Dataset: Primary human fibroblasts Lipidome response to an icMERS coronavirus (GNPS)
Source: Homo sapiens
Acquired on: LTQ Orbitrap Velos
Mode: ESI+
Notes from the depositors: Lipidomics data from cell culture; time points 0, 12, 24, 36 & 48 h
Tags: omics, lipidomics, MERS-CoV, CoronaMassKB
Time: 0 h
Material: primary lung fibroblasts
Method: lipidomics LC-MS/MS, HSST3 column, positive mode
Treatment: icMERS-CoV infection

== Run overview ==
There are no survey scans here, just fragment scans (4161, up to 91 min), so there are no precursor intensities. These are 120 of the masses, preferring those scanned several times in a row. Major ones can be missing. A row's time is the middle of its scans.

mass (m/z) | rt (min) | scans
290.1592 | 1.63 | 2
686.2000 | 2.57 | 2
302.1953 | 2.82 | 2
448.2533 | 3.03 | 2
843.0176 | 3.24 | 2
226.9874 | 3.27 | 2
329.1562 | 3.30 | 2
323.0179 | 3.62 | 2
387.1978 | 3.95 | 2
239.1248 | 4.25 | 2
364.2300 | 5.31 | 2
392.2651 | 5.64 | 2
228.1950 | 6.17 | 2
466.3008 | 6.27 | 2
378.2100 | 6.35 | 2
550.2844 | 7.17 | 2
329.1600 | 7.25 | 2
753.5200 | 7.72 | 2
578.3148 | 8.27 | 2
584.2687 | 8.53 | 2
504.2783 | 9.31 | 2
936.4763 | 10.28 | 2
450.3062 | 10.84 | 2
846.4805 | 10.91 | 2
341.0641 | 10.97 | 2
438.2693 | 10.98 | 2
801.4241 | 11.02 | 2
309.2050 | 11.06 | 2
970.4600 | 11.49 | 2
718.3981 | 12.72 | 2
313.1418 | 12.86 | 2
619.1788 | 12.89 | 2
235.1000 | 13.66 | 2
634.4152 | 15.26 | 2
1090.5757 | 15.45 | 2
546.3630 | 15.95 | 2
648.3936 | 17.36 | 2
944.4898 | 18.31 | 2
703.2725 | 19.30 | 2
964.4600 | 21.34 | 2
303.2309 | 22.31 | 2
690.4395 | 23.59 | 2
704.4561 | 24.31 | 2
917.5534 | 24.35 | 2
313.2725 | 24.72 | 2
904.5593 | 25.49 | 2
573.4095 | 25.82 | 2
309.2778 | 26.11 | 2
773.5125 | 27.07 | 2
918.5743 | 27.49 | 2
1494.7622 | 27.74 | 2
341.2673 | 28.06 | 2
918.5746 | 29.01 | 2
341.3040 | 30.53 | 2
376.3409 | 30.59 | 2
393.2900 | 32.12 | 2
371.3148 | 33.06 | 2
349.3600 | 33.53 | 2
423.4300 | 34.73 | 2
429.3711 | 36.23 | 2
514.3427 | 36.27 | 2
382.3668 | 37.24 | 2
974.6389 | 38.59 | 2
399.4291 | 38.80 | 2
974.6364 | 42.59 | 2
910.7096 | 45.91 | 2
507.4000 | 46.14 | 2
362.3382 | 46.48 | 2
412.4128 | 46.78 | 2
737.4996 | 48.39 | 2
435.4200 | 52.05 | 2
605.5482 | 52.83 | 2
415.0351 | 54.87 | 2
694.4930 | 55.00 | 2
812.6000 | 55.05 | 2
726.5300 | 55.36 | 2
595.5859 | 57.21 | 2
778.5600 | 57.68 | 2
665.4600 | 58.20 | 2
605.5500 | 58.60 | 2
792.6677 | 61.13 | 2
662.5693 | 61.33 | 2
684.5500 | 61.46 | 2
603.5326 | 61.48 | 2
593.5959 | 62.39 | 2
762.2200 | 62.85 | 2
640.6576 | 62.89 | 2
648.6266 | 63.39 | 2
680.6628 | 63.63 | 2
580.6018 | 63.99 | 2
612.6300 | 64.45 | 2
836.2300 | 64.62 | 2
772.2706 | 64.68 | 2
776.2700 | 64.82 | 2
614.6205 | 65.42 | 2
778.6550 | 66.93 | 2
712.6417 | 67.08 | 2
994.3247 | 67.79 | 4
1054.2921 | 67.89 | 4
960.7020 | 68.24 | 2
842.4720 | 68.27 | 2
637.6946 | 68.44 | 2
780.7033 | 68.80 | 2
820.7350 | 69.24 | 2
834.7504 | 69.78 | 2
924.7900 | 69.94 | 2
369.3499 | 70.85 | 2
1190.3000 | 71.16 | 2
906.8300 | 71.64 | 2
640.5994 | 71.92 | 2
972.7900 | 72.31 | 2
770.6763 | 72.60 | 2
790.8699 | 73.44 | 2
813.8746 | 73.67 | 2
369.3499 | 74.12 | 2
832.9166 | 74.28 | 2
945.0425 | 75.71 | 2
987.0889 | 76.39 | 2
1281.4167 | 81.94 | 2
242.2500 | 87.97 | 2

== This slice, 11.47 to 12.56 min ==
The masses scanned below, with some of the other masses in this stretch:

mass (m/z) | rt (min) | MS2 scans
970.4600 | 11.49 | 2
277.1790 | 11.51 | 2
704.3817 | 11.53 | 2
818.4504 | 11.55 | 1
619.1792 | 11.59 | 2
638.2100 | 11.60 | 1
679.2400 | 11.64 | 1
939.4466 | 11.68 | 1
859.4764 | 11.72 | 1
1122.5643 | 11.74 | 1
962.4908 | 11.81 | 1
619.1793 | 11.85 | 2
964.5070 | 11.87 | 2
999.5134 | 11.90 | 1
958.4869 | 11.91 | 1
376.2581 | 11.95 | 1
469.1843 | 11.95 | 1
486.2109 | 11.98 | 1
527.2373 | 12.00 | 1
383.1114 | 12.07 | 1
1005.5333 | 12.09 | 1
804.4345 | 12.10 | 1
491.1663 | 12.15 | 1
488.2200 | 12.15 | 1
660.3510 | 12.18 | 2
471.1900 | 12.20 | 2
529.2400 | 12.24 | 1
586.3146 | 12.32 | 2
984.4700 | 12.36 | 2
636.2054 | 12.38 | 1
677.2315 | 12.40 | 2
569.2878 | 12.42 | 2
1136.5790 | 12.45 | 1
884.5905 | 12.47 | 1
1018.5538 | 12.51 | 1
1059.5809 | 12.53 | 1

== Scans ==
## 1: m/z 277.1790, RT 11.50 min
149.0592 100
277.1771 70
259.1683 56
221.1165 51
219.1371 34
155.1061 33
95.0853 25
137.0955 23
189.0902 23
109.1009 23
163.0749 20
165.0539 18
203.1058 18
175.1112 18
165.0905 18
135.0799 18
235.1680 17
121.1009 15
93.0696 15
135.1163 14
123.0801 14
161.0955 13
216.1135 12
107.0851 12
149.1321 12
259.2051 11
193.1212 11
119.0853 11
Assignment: The ion is C17H25O3+.

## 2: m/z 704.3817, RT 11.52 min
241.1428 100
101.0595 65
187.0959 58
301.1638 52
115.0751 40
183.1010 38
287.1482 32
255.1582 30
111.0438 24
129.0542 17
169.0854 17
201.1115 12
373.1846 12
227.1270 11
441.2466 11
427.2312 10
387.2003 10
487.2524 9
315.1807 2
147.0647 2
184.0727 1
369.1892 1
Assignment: Small ions: 101.0595 C5H9O2+. Ranked ion formulas (unconfirmed): C34H58NO14+ 0.45. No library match.

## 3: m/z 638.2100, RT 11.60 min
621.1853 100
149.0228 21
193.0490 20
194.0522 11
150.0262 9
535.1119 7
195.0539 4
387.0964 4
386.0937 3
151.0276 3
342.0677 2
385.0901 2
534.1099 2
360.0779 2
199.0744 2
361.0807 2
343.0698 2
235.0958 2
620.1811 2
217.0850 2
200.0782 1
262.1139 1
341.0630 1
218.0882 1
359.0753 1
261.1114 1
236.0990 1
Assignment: Neutral losses: NH3 to 621.1853. Ranked ion formulas (unconfirmed): C35H32N3O9+ 0.53; C30H35F3N3O7S+ 0.09. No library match.

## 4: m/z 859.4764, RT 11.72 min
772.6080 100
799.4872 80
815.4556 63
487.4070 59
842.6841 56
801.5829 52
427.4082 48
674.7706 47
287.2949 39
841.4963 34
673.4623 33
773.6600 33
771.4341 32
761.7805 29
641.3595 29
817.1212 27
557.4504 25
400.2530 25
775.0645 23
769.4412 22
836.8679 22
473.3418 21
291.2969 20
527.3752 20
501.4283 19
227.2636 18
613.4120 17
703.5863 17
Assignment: Best ion formula, uncertain: C42H71N2O16+. Another ion of the same compound would help confirm this.

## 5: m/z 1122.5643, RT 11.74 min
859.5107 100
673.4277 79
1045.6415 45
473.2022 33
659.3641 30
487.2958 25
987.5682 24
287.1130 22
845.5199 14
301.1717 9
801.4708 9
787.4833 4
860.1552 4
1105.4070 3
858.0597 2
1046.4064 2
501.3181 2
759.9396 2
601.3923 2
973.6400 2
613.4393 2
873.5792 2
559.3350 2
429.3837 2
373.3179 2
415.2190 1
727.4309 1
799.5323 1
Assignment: Best ion formula, uncertain: C53H88NO24+.

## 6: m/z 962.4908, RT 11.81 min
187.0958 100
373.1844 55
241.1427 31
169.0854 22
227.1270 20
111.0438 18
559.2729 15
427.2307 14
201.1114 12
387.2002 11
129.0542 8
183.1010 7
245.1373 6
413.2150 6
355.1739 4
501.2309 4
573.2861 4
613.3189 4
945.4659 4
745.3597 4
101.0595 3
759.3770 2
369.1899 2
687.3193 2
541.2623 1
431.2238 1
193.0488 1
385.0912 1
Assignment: Likely formula C46H72O20 ([M+NH4]+, ion C46H76NO20+).

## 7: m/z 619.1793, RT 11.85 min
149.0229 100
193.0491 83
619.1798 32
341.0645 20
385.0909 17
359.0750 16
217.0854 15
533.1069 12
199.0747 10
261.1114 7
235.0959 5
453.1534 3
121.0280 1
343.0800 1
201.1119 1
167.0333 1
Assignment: Ranked ion formulas (unconfirmed): C33H31O12+ 0.42. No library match.

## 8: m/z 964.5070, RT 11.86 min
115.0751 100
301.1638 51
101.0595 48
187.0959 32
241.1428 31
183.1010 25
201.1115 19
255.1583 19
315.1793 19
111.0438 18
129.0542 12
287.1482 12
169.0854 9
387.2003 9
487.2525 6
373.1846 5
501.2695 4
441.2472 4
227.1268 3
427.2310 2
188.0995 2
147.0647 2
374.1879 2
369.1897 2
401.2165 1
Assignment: Best ion formula, uncertain: C46H78NO20+.

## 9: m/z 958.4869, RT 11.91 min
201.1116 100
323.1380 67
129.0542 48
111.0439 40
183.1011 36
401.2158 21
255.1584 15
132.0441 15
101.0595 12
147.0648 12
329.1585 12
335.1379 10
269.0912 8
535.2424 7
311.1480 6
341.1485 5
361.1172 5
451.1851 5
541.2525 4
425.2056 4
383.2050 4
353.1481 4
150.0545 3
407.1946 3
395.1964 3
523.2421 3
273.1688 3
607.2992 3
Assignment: Small ions: 111.0439 C6H7O2+, 101.0595 C5H9O2+. Formula: undetermined. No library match.

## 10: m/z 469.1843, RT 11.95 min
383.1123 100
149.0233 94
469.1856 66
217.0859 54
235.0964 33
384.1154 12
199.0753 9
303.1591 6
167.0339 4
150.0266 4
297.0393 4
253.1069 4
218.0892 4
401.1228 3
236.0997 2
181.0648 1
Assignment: Best ion formula, uncertain: C26H29O8+.

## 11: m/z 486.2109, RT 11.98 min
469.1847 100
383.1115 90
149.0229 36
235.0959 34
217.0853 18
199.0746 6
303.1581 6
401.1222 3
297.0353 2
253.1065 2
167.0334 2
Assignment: Neutral losses: NH3 to 469.1847. Likely formula C26H28O8 ([M+NH4]+, ion C26H32NO8+).
Ranked candidates for C26H28O8 [M+NH4]+:
  CC1(C)COC(=O)c2ccc(cc2)C(=O)OCC(C)(C)COC(=O)c2ccc(cc2)C(=O)OC1 0.18
  CC1(C)COC(=O)c2cccc(c2)C(=O)OCC(C)(C)COC(=O)c2cccc(c2)C(=O)OC1 0.18
  CC1(C)COC(=O)c2ccccc2C(=O)OCC(C)(C)COC(=O)c2ccccc2C(=O)OC1 0.17
  O=C1OCCCCCOC(=O)c2ccc(cc2)C(=O)OCCCCCOC(=O)c2ccc1cc2 0.04
  not listed 0.43

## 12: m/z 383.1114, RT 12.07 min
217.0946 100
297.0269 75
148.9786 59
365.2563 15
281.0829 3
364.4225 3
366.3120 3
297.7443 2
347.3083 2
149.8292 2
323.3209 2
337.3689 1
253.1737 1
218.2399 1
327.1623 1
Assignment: Ranked ion formulas (unconfirmed): C19H19ClF3N2O+ 0.46. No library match.

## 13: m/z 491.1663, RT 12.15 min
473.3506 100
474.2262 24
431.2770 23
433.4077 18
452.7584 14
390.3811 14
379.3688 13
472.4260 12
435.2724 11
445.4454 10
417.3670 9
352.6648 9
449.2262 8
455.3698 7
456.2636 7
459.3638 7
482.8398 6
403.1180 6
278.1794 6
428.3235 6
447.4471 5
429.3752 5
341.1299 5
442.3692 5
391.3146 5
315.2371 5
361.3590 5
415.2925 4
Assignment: Best ion formula, uncertain: C26H28NaO8+. Another ion of the same compound would help confirm this.

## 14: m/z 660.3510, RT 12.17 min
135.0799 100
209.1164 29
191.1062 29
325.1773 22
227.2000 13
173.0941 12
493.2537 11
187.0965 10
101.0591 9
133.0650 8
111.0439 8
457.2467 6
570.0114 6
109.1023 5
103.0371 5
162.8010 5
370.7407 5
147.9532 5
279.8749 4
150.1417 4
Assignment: Likely CC(C)(c1ccc(OCC(O)CO)cc1)c1ccc(OCC(O)COc2ccc(C(C)(C)c3ccc(OCC4CO4)cc3)cc2)cc1 (C39H46O8, [M+NH4]+).
Ranked candidates for C39H46O8 [M+NH4]+:
  CC(C)(c1ccc(OCC(O)CO)cc1)c1ccc(OCC(O)COc2ccc(C(C)(C)c3ccc(OCC4CO4)cc3)cc2)cc1 0.74
  not listed 0.26

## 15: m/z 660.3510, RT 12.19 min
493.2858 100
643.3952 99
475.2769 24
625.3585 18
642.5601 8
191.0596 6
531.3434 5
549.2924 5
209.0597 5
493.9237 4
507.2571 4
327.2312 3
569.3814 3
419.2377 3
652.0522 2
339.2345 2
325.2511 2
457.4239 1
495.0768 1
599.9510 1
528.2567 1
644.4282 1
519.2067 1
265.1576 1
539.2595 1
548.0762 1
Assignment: The ion is C39H50NO8+. A better scan would help confirm this. Much of the strong signal is not assigned to this ion.

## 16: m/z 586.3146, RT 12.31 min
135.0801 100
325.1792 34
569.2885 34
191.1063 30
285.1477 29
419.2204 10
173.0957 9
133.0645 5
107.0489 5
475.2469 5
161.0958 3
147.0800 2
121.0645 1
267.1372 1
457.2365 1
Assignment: Neutral losses: NH3 to 569.2885. Tentatively CC(C)(c1ccc(O)cc1)c1ccc(OCC(O)COc2ccc(C(C)(C)c3ccc(OCC4CO4)cc3)cc2)cc1 or a related isomer (C36H40O6, [M+NH4]+).
Ranked candidates for C36H40O6 [M+NH4]+:
  CC(C)(c1ccc(O)cc1)c1ccc(OCC(O)COc2ccc(C(C)(C)c3ccc(OCC4CO4)cc3)cc2)cc1 0.22
  CC1(C)c2ccc(cc2)OCC(O)COc2ccc(cc2)C(C)(C)c2ccc(cc2)OCC(O)COc2ccc1cc2 0.22
  not listed 0.56

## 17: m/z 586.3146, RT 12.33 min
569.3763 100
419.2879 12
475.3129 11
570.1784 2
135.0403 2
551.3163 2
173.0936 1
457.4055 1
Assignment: The ion is C36H44NO6+. A better scan would help confirm this. Much of the strong signal is not assigned to this ion.

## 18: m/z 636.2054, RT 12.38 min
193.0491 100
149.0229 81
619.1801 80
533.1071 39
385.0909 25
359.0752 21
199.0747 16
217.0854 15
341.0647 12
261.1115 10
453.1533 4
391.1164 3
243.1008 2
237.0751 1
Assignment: Neutral losses: NH3 to 619.1801. Likely formula C33H30O12 ([M+NH4]+, ion C33H34NO12+).

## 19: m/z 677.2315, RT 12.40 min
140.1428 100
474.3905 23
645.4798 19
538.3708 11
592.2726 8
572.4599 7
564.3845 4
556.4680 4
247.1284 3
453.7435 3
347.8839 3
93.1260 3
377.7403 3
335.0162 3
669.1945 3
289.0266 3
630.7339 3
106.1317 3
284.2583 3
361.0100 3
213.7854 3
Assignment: Best ion formula, uncertain: C35H37N2O12+. Another ion of the same compound would help confirm this.

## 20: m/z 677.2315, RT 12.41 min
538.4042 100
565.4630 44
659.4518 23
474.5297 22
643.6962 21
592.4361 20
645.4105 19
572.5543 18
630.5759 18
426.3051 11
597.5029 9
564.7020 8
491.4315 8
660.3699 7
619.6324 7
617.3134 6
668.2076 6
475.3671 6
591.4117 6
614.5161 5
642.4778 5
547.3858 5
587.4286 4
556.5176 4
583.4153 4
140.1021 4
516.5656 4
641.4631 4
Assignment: Best ion formula, uncertain: C35H37N2O12+. Another ion of the same compound would help confirm this. Much of the strong signal is not assigned to this ion.

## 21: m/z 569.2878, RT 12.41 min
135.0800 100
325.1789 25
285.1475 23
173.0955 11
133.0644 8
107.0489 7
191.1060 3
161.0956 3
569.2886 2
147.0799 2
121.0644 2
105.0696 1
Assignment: Tentatively CC(C)(c1ccc(O)cc1)c1ccc(OCC(O)COc2ccc(C(C)(C)c3ccc(OCC4CO4)cc3)cc2)cc1 or a related isomer (C36H40O6, [M+H]+).

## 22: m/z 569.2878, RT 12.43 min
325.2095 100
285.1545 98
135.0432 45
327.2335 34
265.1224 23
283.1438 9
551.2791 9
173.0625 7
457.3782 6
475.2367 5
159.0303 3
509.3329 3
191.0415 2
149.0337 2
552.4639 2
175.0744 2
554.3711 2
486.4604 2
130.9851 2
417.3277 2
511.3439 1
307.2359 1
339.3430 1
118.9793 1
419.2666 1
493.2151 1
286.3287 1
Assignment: Best ion formula, uncertain: C36H41O6+. A better scan would help confirm this. Much of the strong signal is not assigned to this ion.

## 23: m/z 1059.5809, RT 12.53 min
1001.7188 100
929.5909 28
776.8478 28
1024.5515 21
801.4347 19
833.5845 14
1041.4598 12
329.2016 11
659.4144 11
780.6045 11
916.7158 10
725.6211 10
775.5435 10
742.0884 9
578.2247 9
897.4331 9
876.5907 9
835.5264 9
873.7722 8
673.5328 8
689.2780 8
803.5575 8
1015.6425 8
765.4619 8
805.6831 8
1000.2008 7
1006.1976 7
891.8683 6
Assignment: Best ion formula, uncertain: C52H87N2O20+. Another ion of the same compound would help confirm this.

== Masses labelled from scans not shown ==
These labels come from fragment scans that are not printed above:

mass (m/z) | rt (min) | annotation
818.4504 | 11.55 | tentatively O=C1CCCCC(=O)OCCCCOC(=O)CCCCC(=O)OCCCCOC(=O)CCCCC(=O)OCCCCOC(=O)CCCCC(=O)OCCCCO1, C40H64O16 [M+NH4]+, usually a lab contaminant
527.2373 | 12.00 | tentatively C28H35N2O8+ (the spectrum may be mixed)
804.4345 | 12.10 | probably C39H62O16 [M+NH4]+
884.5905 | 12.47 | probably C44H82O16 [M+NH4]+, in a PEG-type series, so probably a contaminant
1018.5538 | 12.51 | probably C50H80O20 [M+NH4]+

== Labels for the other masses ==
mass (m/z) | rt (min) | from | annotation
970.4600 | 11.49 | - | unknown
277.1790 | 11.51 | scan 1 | C17H25O3+
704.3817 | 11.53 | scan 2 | unknown
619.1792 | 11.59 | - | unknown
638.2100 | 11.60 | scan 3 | unknown
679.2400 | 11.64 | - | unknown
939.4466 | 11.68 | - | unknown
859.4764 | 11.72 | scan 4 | tentatively C42H71N2O16+
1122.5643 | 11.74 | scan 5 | tentatively C53H88NO24+
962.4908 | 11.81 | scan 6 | probably C46H72O20 [M+NH4]+
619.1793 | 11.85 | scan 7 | unknown
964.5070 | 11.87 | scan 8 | tentatively C46H78NO20+
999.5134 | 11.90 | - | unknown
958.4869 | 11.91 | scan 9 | unknown
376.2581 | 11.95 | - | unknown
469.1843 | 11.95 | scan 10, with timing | probably [M+H]+ of the molecule that gives 486.2109 (C26H28O8)
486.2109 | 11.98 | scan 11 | probably C26H28O8 [M+NH4]+
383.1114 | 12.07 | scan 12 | unknown
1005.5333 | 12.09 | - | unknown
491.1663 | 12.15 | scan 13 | tentatively C26H28NaO8+
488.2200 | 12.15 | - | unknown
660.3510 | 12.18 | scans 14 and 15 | likely CC(C)(c1ccc(OCC(O)CO)cc1)c1ccc(OCC(O)COc2ccc(C(C)(C)c3ccc(OCC4CO4)cc3)cc2)cc1, C39H46O8 [M+NH4]+, usually a lab contaminant
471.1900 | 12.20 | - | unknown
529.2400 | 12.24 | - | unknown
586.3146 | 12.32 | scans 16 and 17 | tentatively CC(C)(c1ccc(O)cc1)c1ccc(OCC(O)COc2ccc(C(C)(C)c3ccc(OCC4CO4)cc3)cc2)cc1 or an isomer, C36H40O6 [M+NH4]+, usually a lab contaminant
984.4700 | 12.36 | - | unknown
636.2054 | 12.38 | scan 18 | probably C33H30O12 [M+NH4]+
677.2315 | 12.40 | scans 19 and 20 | tentatively C35H37N2O12+
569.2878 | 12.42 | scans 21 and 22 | tentatively CC(C)(c1ccc(O)cc1)c1ccc(OCC(O)COc2ccc(C(C)(C)c3ccc(OCC4CO4)cc3)cc2)cc1 or an isomer, C36H40O6 [M+H]+, usually a lab contaminant
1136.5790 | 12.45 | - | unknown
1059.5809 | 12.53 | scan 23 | tentatively C52H87N2O20+

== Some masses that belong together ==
- At 11.98 min, 2 masses probably come from one molecule, C26H28O8: 486.2109 [M+NH4]+ and 469.1843 [M+H]+.